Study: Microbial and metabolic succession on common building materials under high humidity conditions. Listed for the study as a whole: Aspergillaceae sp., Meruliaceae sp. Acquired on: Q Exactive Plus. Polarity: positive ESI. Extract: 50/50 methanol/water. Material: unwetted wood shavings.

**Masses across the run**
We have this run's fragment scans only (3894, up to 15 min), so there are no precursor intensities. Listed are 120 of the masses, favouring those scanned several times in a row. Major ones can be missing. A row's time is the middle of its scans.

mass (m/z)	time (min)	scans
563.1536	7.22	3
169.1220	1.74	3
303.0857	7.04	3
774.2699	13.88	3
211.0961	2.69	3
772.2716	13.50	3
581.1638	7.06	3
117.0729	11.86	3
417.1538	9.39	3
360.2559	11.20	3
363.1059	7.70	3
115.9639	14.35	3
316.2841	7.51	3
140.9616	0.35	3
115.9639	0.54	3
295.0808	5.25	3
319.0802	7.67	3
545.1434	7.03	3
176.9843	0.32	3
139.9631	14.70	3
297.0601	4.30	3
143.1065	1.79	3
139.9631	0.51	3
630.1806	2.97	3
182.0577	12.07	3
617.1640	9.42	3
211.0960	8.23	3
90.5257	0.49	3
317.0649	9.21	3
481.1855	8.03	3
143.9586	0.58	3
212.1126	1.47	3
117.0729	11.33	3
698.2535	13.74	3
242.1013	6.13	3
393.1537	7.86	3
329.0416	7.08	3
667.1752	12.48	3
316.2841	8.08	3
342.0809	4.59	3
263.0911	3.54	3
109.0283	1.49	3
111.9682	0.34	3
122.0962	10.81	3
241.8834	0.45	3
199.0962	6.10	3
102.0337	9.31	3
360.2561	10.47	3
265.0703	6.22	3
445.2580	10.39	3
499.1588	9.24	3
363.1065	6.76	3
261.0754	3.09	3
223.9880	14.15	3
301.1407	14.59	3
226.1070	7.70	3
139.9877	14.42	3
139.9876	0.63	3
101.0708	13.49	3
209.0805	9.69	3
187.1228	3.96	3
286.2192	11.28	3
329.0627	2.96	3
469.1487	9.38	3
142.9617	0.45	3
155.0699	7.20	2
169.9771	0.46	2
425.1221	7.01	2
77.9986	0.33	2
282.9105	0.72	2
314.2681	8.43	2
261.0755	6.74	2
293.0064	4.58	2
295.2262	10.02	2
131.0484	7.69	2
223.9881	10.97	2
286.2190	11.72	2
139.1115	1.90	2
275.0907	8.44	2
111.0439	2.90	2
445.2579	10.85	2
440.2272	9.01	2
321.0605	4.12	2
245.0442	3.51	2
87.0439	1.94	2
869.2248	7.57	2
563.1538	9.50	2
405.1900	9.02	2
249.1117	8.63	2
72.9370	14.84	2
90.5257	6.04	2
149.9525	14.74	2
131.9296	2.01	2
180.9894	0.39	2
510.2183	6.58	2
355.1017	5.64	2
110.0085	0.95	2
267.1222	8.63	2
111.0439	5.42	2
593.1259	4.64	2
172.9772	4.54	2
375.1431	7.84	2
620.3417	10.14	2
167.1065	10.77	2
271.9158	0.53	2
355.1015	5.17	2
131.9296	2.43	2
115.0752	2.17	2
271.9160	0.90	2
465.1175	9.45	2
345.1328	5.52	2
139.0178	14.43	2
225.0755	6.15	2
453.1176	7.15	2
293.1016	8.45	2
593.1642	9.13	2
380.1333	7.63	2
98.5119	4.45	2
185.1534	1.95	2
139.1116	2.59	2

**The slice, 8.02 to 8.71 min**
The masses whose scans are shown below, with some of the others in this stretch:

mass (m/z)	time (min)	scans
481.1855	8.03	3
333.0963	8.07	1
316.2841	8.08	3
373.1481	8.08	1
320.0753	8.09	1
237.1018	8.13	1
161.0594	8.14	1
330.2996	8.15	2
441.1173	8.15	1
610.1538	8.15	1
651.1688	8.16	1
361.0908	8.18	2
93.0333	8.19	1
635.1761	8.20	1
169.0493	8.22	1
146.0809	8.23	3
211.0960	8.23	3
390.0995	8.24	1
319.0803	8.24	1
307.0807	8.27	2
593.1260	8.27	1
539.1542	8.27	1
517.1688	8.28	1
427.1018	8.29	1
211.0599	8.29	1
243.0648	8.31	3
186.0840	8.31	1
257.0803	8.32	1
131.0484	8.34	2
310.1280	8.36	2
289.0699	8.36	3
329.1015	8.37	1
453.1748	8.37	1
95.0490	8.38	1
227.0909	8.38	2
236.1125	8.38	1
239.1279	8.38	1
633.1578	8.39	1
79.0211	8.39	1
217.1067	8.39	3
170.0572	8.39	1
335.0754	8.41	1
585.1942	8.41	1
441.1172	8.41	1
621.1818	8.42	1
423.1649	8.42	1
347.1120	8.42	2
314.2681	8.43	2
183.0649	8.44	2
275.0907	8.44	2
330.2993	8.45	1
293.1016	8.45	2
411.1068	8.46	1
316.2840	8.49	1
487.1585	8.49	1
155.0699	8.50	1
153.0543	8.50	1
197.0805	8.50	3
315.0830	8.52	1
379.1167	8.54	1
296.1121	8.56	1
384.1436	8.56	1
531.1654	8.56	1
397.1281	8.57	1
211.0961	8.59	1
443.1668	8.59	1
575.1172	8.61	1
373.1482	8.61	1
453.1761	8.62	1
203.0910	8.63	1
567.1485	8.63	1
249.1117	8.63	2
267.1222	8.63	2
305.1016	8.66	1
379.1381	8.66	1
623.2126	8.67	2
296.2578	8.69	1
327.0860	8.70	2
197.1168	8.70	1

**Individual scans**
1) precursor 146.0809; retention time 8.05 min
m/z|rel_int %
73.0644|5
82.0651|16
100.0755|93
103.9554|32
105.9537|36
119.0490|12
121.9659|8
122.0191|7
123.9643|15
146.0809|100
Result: Likely formula C6H11NO3 ([M+H]+, ion C6H12NO3+). Likely class: Carboxylic acids and derivatives.
Possible structures for C6H11NO3 [M+H]+ (probability):
CN1CC(O)CC1C(=O)O (6%)
O=C(O)C1CCC(O)CN1 (6%)
O=C(O)C1CC(O)CCN1 (3%)
something else (85%)
Peak assignments:
73.0644 C4H9O+ (loss of C2H3NO2)
82.0651 C5H8N+ (loss of CH2O2 + H2O)
100.0755 C5H10NO+ (loss of CH2O2)
146.0809 C6H12NO3+ (precursor)

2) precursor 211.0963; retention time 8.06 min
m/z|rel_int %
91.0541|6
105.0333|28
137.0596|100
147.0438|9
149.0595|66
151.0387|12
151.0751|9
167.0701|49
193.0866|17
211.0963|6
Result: Ion formula C11H15O4+; adduct and structure open.
Peak assignments:
91.0541 C7H7+
105.0333 C7H5O+
137.0596 C8H9O2+ (loss of C3H6O2)
147.0438 C9H7O2+
149.0595 C9H9O2+ (loss of C2H6O2)
151.0387 C8H7O3+ (loss of C3H8O)
151.0751 C9H11O2+ (loss of C2H4O2)
167.0701 C9H11O3+ (loss of C2H4O)
211.0963 C11H15O4+ (precursor)

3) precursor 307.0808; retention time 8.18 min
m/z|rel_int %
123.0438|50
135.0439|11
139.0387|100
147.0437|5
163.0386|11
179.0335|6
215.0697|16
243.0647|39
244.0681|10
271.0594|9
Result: Likely formula C15H14O7 ([M+H]+, ion C15H15O7+).
Peak assignments:
123.0438 C7H7O2+
135.0439 C8H7O2+
139.0387 C7H7O3+
147.0437 C9H7O2+
163.0386 C9H7O3+
179.0335 C9H7O4+
215.0697 C13H11O3+ (loss of C2H4O4)
243.0647 C14H11O4+ (loss of CH2O2 + H2O)
271.0594 C15H11O5+ (loss of 2 H2O)

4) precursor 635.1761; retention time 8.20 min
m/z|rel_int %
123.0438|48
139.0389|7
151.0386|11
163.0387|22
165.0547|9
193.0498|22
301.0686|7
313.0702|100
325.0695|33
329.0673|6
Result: Likely formula C33H30O13 ([M+H]+, ion C33H31O13+).
Peak assignments:
123.0438 C7H7O2+
139.0389 C7H7O3+
151.0386 C8H7O3+
163.0387 C9H7O3+
165.0547 C9H9O3+
193.0498 C10H9O4+
313.0702 C17H13O6+
325.0695 C18H13O6+

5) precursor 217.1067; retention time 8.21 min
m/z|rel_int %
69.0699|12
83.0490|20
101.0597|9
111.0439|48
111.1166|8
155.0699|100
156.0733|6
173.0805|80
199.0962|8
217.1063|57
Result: Ion formula C10H17O5+; adduct and structure open.
Peak assignments:
69.0699 C5H9+
83.0490 C5H7O+
101.0597 C5H9O2+
111.0439 C6H7O2+
111.1166 C8H15+
155.0699 C8H11O3+ (loss of C2H6O2)
173.0805 C8H13O4+ (loss of C2H4O)
199.0962 C10H15O4+ (loss of H2O)
217.1063 C10H17O5+ (precursor)

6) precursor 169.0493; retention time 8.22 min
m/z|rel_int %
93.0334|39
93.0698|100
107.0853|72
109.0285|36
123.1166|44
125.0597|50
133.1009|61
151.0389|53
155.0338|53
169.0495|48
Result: Likely formula C8H8O4 ([M+H]+, ion C8H9O4+).
Peak assignments:
93.0334 C6H5O+ (loss of C2H4O3)
109.0285 C6H5O2+ (loss of C2H4O2)
125.0597 C7H9O2+ (loss of CO2)
151.0389 C8H7O3+ (loss of H2O)
155.0338 C7H7O4+ (loss of CH2)
169.0495 C8H9O4+ (precursor)

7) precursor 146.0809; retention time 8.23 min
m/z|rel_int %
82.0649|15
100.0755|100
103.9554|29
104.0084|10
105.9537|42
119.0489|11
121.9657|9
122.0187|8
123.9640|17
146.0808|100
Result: Likely formula C6H11NO3 ([M+H]+, ion C6H12NO3+).
Possible structures for C6H11NO3 [M+H]+ (probability):
CN1CC(O)CC1C(=O)O (6%)
O=C(O)C1CCC(O)CN1 (6%)
O=C(O)C1CC(O)CCN1 (3%)
something else (85%)
Peak assignments:
82.0649 C5H8N+ (loss of CH2O2 + H2O)
100.0755 C5H10NO+ (loss of CH2O2)
146.0808 C6H12NO3+ (precursor)

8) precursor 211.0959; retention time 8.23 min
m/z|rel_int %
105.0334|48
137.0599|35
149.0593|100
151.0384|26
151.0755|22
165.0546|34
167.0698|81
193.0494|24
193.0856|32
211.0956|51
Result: Ion formula C11H15O4+; adduct and structure open.
Peak assignments:
105.0334 C7H5O+
137.0599 C8H9O2+ (loss of C3H6O2)
149.0593 C9H9O2+ (loss of C2H6O2)
151.0384 C8H7O3+ (loss of C3H8O)
151.0755 C9H11O2+ (loss of C2H4O2)
165.0546 C9H9O3+ (loss of C2H6O)
167.0698 C9H11O3+ (loss of C2H4O)
193.0856 C11H13O3+ (loss of H2O)
211.0956 C11H15O4+ (precursor)

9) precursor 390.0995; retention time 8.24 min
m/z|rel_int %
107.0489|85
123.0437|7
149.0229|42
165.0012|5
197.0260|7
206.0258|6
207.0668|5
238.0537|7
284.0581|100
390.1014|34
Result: [M+H]+ of C19H19NO6S; best candidate, uncertain: Indeglitazar, COc1ccc(S(=O)(=O)n2cc(CCC(=O)O)c3cc(OC)ccc32)cc1.
Peak assignments:
107.0489 C7H7O+
123.0437 C7H7O2+
149.0229 C8H5O3+
165.0012 C8H5O2S+
197.0260 C9H9O3S+
206.0258 C10H8NO2S+
238.0537 C11H12NO3S+
284.0581 C12H14NO5S+
390.1014 C19H20NO6S+ (precursor)

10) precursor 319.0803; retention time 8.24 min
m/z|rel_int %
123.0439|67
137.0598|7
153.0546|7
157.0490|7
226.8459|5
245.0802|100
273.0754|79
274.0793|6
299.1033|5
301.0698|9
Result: Likely formula C16H14O7 ([M+H]+, ion C16H15O7+).
Possible structures for C16H14O7 [M+H]+ (probability):
COc1cc(O)c2c(c1)OC(c1ccc(O)c(O)c1)C(O)C2=O (19%)
something else (81%)
Peak assignments:
123.0439 C7H7O2+
137.0598 C8H9O2+
153.0546 C8H9O3+
157.0490 C7H9O4+
245.0802 C14H13O4+ (loss of C2H2O3)
273.0754 C15H13O5+ (loss of CH2O2)
301.0698 C16H13O6+ (loss of H2O)

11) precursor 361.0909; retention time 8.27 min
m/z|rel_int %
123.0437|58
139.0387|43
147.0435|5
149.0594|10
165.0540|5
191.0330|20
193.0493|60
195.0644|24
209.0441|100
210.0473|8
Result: Ion formula C18H17O8+; adduct and structure open.
Peak assignments:
123.0437 C7H7O2+
139.0387 C7H7O3+
147.0435 C9H7O2+
149.0594 C9H9O2+
165.0540 C9H9O3+
191.0330 C10H7O4+
193.0493 C10H9O4+
195.0644 C10H11O4+
209.0441 C10H9O5+

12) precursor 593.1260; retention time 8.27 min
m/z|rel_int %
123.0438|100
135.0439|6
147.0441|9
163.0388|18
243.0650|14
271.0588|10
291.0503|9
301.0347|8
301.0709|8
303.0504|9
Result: Tentative formulas, best first: C25H25N2O15+, score 0.16. Low-mass fragments fit 123.0438 C7H7O2+.

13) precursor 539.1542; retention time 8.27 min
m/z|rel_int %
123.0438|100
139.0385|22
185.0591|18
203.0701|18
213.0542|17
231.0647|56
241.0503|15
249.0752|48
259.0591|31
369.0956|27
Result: Likely formula C28H26O11 ([M+H]+, ion C28H27O11+).
Peak assignments:
123.0438 C7H7O2+
139.0385 C7H7O3+
185.0591 C12H9O2+
203.0701 C12H11O3+
213.0542 C13H9O3+
231.0647 C13H11O4+
249.0752 C13H13O5+
259.0591 C14H11O5+
369.0956 C20H17O7+

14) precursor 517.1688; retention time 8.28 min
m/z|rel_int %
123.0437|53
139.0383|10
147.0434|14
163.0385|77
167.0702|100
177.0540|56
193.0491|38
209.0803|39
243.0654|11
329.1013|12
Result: Likely formula C26H28O11 ([M+H]+, ion C26H29O11+).
Peak assignments:
123.0437 C7H7O2+
139.0383 C7H7O3+
147.0434 C9H7O2+
163.0385 C9H7O3+
167.0702 C9H11O3+
177.0540 C10H9O3+
193.0491 C10H9O4+
209.0803 C11H13O4+
243.0654 C14H11O4+
329.1013 C18H17O6+

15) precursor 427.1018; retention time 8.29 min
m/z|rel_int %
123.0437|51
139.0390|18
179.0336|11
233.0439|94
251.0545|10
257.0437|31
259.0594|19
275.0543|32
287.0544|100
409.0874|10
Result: Ion formula C22H19O9+; adduct and structure open.
Peak assignments:
123.0437 C7H7O2+
139.0390 C7H7O3+
179.0336 C9H7O4+
233.0439 C12H9O5+
251.0545 C12H11O6+
257.0437 C14H9O5+
259.0594 C14H11O5+
275.0543 C14H11O6+
287.0544 C15H11O6+

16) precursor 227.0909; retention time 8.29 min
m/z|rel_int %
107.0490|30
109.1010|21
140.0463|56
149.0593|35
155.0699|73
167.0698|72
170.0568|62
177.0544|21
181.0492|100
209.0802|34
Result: Likely formula C11H14O5 ([M+H]+, ion C11H15O5+).
Possible structures for C11H14O5 [M+H]+ (probability):
COc1cc(C(=O)CCO)cc(OC)c1O (19%)
something else (81%)
Peak assignments:
107.0490 C7H7O+
109.1010 C8H13+
140.0463 C7H8O3+•
149.0593 C9H9O2+ (loss of C2H6O3)
155.0699 C8H11O3+ (loss of C3H4O2)
167.0698 C9H11O3+ (loss of C2H4O2)
170.0568 C8H10O4+•
177.0544 C10H9O3+
181.0492 C9H9O4+ (loss of C2H6O)
209.0802 C11H13O4+ (loss of H2O)

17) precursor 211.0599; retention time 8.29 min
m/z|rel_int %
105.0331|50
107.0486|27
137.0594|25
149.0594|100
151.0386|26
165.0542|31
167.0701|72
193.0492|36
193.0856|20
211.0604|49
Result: Ion formula C10H11O5+; adduct and structure open.
Peak assignments:
105.0331 C7H5O+
107.0486 C7H7O+
137.0594 C8H9O2+ (loss of C2H2O3)
149.0594 C9H9O2+ (loss of CH2O3)
151.0386 C8H7O3+ (loss of C2H4O2)
165.0542 C9H9O3+ (loss of CH2O2)
167.0701 C9H11O3+ (loss of CO2)
193.0492 C10H9O4+ (loss of H2O)
211.0604 C10H11O5+ (precursor)

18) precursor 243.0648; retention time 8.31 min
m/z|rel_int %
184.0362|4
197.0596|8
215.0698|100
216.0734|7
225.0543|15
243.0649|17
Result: Ion formula C14H11O4+; adduct and structure open.
Peak assignments:
197.0596 C13H9O2+ (loss of CH2O2)
215.0698 C13H11O3+ (loss of CO)
225.0543 C14H9O3+ (loss of H2O)
243.0649 C14H11O4+ (precursor)

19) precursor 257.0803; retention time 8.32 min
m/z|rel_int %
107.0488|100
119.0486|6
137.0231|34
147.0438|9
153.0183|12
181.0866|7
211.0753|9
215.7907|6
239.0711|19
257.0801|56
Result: Ion formula C15H13O4+; adduct and structure open.
Peak assignments:
107.0488 C7H7O+
119.0486 C8H7O+
137.0231 C7H5O3+
147.0438 C9H7O2+
153.0183 C7H5O4+
211.0753 C14H11O2+ (loss of CH2O2)
257.0801 C15H13O4+ (precursor)

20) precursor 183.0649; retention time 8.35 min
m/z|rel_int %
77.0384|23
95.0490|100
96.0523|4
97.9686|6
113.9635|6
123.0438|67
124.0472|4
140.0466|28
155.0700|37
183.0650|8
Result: [M+H]+ of Syringaldehyde (C9H10O4); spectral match. COc1cc(C=O)cc(OC)c1O.
Peak assignments:
77.0384 C6H5+ phenyl
95.0490 C6H7O+ (loss of C3H4O3)
123.0438 C7H7O2+ (loss of C2H4O2)
140.0466 C7H8O3+•
155.0700 C8H11O3+ (loss of CO)
183.0650 C9H11O4+ (precursor)

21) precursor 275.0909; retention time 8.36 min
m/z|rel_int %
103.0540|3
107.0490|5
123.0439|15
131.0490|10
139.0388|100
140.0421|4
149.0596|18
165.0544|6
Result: Level 3: related to the [M+H]+ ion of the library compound, O=C1c2cc(O)cc(O)c2OCC1c1ccc(O)c(O)c1, with +H2 -O (-13.9793 Da). 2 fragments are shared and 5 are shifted. Formula C15H14O5, [M+H]+. Most simply a carbonyl reduced to CH2, position undetermined. The link is tentative.
Peak assignments:
103.0540 C8H7+
107.0490 C7H7O+
123.0439 C7H7O2+
131.0490 C9H7O+
139.0388 C7H7O3+
149.0596 C9H9O2+
165.0544 C9H9O3+

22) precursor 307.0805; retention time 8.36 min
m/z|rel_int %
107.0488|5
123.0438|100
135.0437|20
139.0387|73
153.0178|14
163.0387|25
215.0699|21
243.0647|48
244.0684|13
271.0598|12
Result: Ion formula C15H15O7+; adduct and structure open.
Peak assignments:
107.0488 C7H7O+
123.0438 C7H7O2+
135.0437 C8H7O2+
139.0387 C7H7O3+
153.0178 C7H5O4+
163.0387 C9H7O3+
215.0699 C13H11O3+ (loss of C2H4O4)
243.0647 C14H11O4+ (loss of CH2O2 + H2O)
271.0598 C15H11O5+ (loss of 2 H2O)

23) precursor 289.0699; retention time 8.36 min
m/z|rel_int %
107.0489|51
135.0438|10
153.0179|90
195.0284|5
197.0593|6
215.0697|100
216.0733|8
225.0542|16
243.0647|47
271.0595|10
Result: Level 2: Dihydrokaempferol | C15H12O6 | [M+H]+ | c1(O)cc(O)c2c(c1)OC(c1ccc(O)cc1)C(O)C2=O.
Peak assignments:
107.0489 C7H7O+
135.0438 C8H7O2+
153.0179 C7H5O4+
195.0284 C9H7O5+ from *C1Oc2cc(O)cc(O)c2C(=O)C1O
197.0593 C13H9O2+ (loss of C2H4O4)
215.0697 C13H11O3+ (loss of C2H2O3)
225.0542 C14H9O3+ (loss of CH2O2 + H2O)
243.0647 C14H11O4+ (loss of CH2O2)
271.0595 C15H11O5+ (loss of H2O)

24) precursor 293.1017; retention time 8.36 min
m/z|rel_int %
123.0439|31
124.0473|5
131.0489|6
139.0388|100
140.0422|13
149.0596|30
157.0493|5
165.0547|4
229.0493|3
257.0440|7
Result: [M+H]+ of C15H16O6; best candidate, uncertain: Oc1cc(O)c(CC(O)Cc2ccc(O)c(O)c2)c(O)c1.
Possible structures for C15H16O6 [M+H]+ (probability):
Oc1cc(O)c(CC(O)Cc2ccc(O)c(O)c2)c(O)c1 (66%)
Oc1cc(O)c(CCC(O)c2cccc(O)c2O)c(O)c1 (5%)
Oc1cc(O)cc(CC(O)Cc2c(O)cc(O)cc2O)c1 (4%)
something else (25%)
Peak assignments:
123.0439 C7H7O2+
131.0489 C9H7O+
139.0388 C7H7O3+
149.0596 C9H9O2+
157.0493 C7H9O4+

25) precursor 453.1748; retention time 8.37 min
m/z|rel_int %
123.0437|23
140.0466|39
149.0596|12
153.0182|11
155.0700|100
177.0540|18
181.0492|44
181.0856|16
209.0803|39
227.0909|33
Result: Ion formula C22H29O10+; adduct and structure open.
Peak assignments:
123.0437 C7H7O2+
140.0466 C7H8O3+•
149.0596 C9H9O2+
153.0182 C7H5O4+
155.0700 C8H11O3+
177.0540 C10H9O3+
181.0492 C9H9O4+
181.0856 C10H13O3+
209.0803 C11H13O4+
227.0909 C11H15O5+

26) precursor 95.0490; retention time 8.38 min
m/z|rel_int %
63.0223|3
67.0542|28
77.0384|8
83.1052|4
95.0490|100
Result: Ion formula C6H7O+; adduct and structure open. Possibly formed in the source.
Peak assignments:
63.0223 C5H3+ (loss of CH4O)
67.0542 C5H7+ (loss of CO)
77.0384 C6H5+ (loss of H2O)
95.0490 C6H7O+ (precursor)

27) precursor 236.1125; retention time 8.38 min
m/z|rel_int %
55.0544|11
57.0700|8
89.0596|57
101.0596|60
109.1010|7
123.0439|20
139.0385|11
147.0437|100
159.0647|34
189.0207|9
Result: Best ion formula, uncertain: C9H18NO6+.
Peak assignments:
55.0544 C4H7+
57.0700 C4H9+
89.0596 C4H9O2+
101.0596 C5H9O2+
109.1010 C8H13+
123.0439 C7H7O2+
139.0385 C7H7O3+
147.0437 C9H7O2+
159.0647 C7H11O4+ (loss of C2H7NO2)

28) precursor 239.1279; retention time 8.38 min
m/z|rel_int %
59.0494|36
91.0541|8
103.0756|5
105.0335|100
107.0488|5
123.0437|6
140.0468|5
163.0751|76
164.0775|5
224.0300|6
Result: Likely formula C13H18O4 ([M+H]+, ion C13H19O4+).
Possible structures for C13H18O4 [M+H]+ (probability):
2-[2-(2-methoxyethoxy)ethoxy]-1-phenylethanone, COCCOCCOCC(=O)c1ccccc1 (14%)
1-(2-hydroxypropoxy)propan-2-yl benzoate, CC(O)COCC(C)OC(=O)c1ccccc1 (9%)
something else (77%)
Peak assignments:
59.0494 C3H7O+
91.0541 C7H7+
103.0756 C5H11O2+
105.0335 C7H5O+
107.0488 C7H7O+
123.0437 C7H7O2+
163.0751 C10H11O2+ (loss of C3H8O2)

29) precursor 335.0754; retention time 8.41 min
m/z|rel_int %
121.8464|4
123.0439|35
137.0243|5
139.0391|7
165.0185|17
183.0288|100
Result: Likely formula C16H14O8 ([M+H]+, ion C16H15O8+). Likely class: Flavonoids.
Possible structures for C16H14O8 [M+H]+ (probability):
6-Methoxytaxifolin, COc1c(O)cc2c(c1O)C(=O)C(O)C(c1ccc(O)c(O)c1)O2 (27%)
COc1c(O)cc2c(c1O)C(=O)C(O)C(c1cc(O)ccc1O)O2 (8%)
something else (65%)
Peak assignments:
123.0439 C7H7O2+
139.0391 C7H7O3+
165.0185 C8H5O4+
183.0288 C8H7O5+

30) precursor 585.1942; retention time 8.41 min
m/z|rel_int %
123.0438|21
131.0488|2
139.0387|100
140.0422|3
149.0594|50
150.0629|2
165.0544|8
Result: Comes out with scan 24, and the two masses fit one molecule, C15H16O6, as [M+H]+ there and [2M+H]+ here. Without that clue: Tentative formulas, best first: C29H30N4NaO8+, score 0.08. Low-mass fragments fit 139.0387 C7H7O3+, 123.0438 C7H7O2+.

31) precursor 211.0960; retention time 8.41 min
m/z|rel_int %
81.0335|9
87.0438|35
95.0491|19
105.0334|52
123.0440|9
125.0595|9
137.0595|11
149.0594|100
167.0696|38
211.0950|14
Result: Likely formula C11H14O4 ([M+H]+, ion C11H15O4+).
Possible structures for C11H14O4 [M+H]+ (probability):
2-(2-Hydroxyethoxy)ethyl benzoate, O=C(OCCOCCO)c1ccccc1 (20%)
2-methoxy-4-(2-methyl-1,3-dioxolan-2-yl)phenol, COc1cc(C2(C)OCCO2)ccc1O (4%)
something else (76%)
Peak assignments:
81.0335 C5H5O+
87.0438 C4H7O2+
95.0491 C6H7O+
105.0334 C7H5O+
123.0440 C7H7O2+ (loss of C4H8O2)
125.0595 C7H9O2+ (loss of C4H6O2)
137.0595 C8H9O2+ (loss of C3H6O2)
149.0594 C9H9O2+ (loss of C2H6O2)
167.0696 C9H11O3+ (loss of C2H4O)
211.0950 C11H15O4+ (precursor)

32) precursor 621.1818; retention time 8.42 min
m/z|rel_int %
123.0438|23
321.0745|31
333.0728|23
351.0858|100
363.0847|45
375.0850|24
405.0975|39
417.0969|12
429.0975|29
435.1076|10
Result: Likely formula C29H32O15 ([M+H]+, ion C29H33O15+).
Peak assignments:
123.0438 C7H7O2+
321.0745 C19H13O5+
351.0858 C20H15O6+
363.0847 C21H15O6+

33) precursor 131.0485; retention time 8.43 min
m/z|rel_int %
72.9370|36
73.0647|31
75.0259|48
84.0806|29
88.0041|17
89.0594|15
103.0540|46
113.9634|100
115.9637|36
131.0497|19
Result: Losses from the precursor: CO to 103.0540. Low-mass fragments fit 103.0540 C8H7+, 84.0806 C5H10N+. Commonly read as 84.0806 (lysine or pipecolate immonium), though other structures fit.

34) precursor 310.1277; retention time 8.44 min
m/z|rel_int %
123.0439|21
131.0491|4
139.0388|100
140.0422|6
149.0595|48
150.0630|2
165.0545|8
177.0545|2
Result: [M+NH4]+ of C15H16O6; best candidate, uncertain: Oc1cc(O)c(CC(O)Cc2ccc(O)c(O)c2)c(O)c1. Likely class: Linear 1,3-diarylpropanoids.
Possible structures for C15H16O6 [M+NH4]+ (probability):
Oc1cc(O)c(CC(O)Cc2ccc(O)c(O)c2)c(O)c1 (63%)
Oc1cc(O)cc(CC(O)Cc2c(O)cc(O)cc2O)c1 (3%)
something else (34%)
Peak assignments:
123.0439 C7H7O2+
139.0388 C7H7O3+
149.0595 C9H9O2+
165.0545 C9H9O3+

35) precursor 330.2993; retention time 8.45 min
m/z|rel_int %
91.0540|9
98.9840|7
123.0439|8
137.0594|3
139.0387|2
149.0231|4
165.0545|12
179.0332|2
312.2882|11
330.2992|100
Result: Likely formula C19H39NO3 ([M+H]+, ion C19H40NO3+).

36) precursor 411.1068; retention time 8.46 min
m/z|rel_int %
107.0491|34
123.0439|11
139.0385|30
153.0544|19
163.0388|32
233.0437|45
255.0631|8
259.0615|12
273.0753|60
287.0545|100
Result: Best ion formula, uncertain: C22H19O8+.
Possible structures for C22H18O8 [M+H]+ (probability):
O=C1c2c(cc(O)c(Cc3ccc(O)cc3)c2O)OC(c2ccc(O)c(O)c2)C1O (13%)
O=C1c2c(O)cc(O)c(Cc3ccc(O)cc3)c2OC(c2ccc(O)c(O)c2)C1O (6%)
something else (81%)
Peak assignments:
107.0491 C7H7O+
123.0439 C7H7O2+
139.0385 C7H7O3+
153.0544 C8H9O3+
163.0388 C9H7O3+
233.0437 C12H9O5+
273.0753 C15H13O5+
287.0545 C15H11O6+

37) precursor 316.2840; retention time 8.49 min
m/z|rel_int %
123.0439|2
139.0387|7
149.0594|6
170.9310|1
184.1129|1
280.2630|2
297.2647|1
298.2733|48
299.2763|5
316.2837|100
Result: Ion formula C18H38NO3+; adduct and structure open.
Peak assignments:
298.2733 C18H36NO2+ (loss of H2O)
316.2837 C18H38NO3+ (precursor)

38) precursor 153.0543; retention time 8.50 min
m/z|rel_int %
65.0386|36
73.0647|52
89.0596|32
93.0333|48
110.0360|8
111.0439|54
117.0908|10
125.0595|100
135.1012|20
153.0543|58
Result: C8H8O3, [M+H]+: Vanillin or an isomer (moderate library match). COc1cc(C=O)ccc1O Ambiguous: 3-Methylsalicylic acid (Cc1cccc(C(=O)O)c1O) fits too.
Peak assignments:
65.0386 C5H5+ (loss of C3H4O3)
93.0333 C6H5O+ (loss of C2H4O2)
111.0439 C6H7O2+ (loss of C2H2O)
125.0595 C7H9O2+ (loss of CO)
153.0543 C8H9O3+ (precursor)

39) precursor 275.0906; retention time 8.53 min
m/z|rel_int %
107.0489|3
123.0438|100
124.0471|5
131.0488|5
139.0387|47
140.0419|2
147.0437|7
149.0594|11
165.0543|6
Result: Elutes with scan 24, and together they fit one molecule, C15H16O6, as [M+H]+ there and [M+H-H2O]+ here. So this ion is probably C15H15O5+.
Possible structures for C15H14O5 [M+H]+ (probability):
Luteoliflavan, Oc1cc(O)c2c(c1)OC(c1ccc(O)c(O)c1)CC2 (9%)
Afzelechin, Oc1ccc(C2Oc3cc(O)cc(O)c3CC2O)cc1 (3%)
something else (88%)
Peak assignments:
123.0438 C7H7O2+
131.0488 C9H7O+
139.0387 C7H7O3+
147.0437 C9H7O2+
149.0594 C9H9O2+
165.0543 C9H9O3+

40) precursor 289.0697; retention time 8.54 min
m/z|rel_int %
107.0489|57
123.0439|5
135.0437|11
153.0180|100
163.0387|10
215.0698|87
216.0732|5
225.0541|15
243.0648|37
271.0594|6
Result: Dihydrokaempferol, C15H12O6, [M+H]+, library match (level 2). SMILES O=C1c2c(O)cc(O)cc2OC(c2ccc(O)cc2)C1O.
Peak assignments:
107.0489 C7H7O+
123.0439 C7H7O2+
135.0437 C8H7O2+
153.0180 C7H5O4+
163.0387 C9H7O3+
215.0698 C13H11O3+ (loss of C2H2O3)
225.0541 C14H9O3+ (loss of CH2O2 + H2O)
243.0648 C14H11O4+ (loss of CH2O2)
271.0594 C15H11O5+ (loss of H2O)

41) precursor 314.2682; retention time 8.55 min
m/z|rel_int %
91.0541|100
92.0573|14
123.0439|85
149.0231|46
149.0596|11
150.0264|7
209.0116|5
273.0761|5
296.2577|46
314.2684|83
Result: Losses from the precursor: H2O to 296.2577. Low-mass fragments fit 91.0541 C7H7+. Commonly read as 91.0541 (benzyl or tropylium), though other structures fit.

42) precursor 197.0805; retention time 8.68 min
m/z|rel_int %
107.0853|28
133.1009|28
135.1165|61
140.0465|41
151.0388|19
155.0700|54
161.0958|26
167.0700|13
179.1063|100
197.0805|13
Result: Likely formula C10H12O4 ([M+H]+, ion C10H13O4+).

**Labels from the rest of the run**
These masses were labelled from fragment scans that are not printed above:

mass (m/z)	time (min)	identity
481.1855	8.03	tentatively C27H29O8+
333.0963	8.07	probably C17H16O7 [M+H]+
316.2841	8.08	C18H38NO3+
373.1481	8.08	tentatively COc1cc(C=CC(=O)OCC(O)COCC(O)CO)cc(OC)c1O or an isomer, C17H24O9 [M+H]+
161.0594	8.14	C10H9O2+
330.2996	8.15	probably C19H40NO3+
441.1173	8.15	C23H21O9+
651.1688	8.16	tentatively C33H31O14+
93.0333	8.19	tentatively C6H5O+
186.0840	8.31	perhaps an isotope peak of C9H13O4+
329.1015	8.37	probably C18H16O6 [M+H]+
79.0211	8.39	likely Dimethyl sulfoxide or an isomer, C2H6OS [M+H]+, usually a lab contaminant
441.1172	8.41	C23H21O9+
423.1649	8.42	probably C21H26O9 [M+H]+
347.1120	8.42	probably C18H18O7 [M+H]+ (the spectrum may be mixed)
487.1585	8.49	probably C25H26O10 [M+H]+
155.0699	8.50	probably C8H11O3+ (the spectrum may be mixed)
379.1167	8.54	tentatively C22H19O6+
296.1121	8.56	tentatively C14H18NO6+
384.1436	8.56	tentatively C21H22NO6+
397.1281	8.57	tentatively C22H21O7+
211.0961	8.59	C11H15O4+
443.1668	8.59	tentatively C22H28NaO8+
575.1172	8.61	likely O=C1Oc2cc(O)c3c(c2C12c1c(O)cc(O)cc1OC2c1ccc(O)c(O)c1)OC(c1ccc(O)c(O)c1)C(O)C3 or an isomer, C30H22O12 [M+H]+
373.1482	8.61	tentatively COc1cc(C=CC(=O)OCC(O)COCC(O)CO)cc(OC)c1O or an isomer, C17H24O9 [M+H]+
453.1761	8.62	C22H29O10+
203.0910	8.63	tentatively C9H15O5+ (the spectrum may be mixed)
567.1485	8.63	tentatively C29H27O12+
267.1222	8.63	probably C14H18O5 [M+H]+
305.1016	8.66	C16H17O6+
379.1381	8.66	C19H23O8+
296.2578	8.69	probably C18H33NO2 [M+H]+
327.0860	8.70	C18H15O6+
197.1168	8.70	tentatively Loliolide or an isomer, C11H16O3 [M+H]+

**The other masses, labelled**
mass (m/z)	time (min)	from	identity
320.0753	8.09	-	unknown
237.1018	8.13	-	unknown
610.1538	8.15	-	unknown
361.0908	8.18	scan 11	C18H17O8+
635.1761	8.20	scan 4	probably C33H30O13 [M+H]+
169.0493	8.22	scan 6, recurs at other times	probably C8H8O4 [M+H]+ (perhaps background, or a peak's tail)
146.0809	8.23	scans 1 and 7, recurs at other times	probably C6H11NO3 [M+H]+ (perhaps background, or a peak's tail)
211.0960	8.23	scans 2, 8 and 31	probably C11H14O4 [M+H]+
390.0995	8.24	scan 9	tentatively Indeglitazar, C19H19NO6S [M+H]+
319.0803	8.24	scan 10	probably C16H14O7 [M+H]+
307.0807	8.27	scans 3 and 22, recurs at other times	probably C15H14O7 [M+H]+ (perhaps background, or a peak's tail)
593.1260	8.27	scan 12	unknown
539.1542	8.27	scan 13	probably C28H26O11 [M+H]+
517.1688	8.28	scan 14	probably C26H28O11 [M+H]+
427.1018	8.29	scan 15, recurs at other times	C22H19O9+ (perhaps background, or a peak's tail)
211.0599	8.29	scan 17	C10H11O5+
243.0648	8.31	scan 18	C14H11O4+
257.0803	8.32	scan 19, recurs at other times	C15H13O4+ (perhaps background, or a peak's tail)
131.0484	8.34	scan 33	unknown
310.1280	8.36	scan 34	tentatively Oc1cc(O)c(CC(O)Cc2ccc(O)c(O)c2)c(O)c1, C15H16O6 [M+NH4]+
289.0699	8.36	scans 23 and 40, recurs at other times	putatively Dihydrokaempferol, C15H12O6 [M+H]+ (perhaps background, or a peak's tail)
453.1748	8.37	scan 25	C22H29O10+
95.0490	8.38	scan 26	C6H7O+
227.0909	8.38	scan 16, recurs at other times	probably C11H14O5 [M+H]+ (perhaps background, or a peak's tail)
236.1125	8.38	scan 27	tentatively C9H18NO6+
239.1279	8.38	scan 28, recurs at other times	probably C13H18O4 [M+H]+ (perhaps background, or a peak's tail)
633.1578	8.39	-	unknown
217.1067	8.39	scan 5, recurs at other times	C10H17O5+ (perhaps background, or a peak's tail)
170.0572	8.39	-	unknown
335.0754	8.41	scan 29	probably C16H14O8 [M+H]+
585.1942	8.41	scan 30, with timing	probably [2M+H]+ of the molecule that gives 293.1016 (tentatively Oc1cc(O)c(CC(O)Cc2ccc(O)c(O)c2)c(O)c1)
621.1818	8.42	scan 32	probably C29H32O15 [M+H]+
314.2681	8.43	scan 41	unknown
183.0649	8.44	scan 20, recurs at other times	putatively Syringaldehyde, C9H10O4 [M+H]+ (perhaps background, or a peak's tail)
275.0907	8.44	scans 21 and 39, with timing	probably [M+H-H2O]+ of the molecule that gives 293.1016 (tentatively Oc1cc(O)c(CC(O)Cc2ccc(O)c(O)c2)c(O)c1)
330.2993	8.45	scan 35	probably C19H39NO3 [M+H]+
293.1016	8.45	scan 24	tentatively Oc1cc(O)c(CC(O)Cc2ccc(O)c(O)c2)c(O)c1, C15H16O6 [M+H]+
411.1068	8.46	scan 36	tentatively C22H19O8+
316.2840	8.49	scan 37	C18H38NO3+
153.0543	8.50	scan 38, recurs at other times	tentatively Vanillin or an isomer, C8H8O3 [M+H]+ (perhaps background, or a peak's tail)
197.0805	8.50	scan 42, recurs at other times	probably C10H12O4 [M+H]+ (perhaps background, or a peak's tail)
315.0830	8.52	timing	probably [M+Na]+ of the molecule that gives 293.1016 (tentatively Oc1cc(O)c(CC(O)Cc2ccc(O)c(O)c2)c(O)c1)
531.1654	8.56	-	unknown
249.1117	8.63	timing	probably [M+H-H2O]+ of the molecule that gives 267.1222 (C14H18O5)
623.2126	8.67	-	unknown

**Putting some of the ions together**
- At 8.45 min, 4 masses probably come from one molecule, tentatively Oc1cc(O)c(CC(O)Cc2ccc(O)c(O)c2)c(O)c1 (C15H16O6): 293.1016 [M+H]+, 315.0830 [M+Na]+, 275.0907 [M+H-H2O]+ and 585.1942 [2M+H]+.
- At 8.63 min, 2 masses probably come from one molecule, C14H18O5: 267.1222 [M+H]+ and 249.1117 [M+H-H2O]+.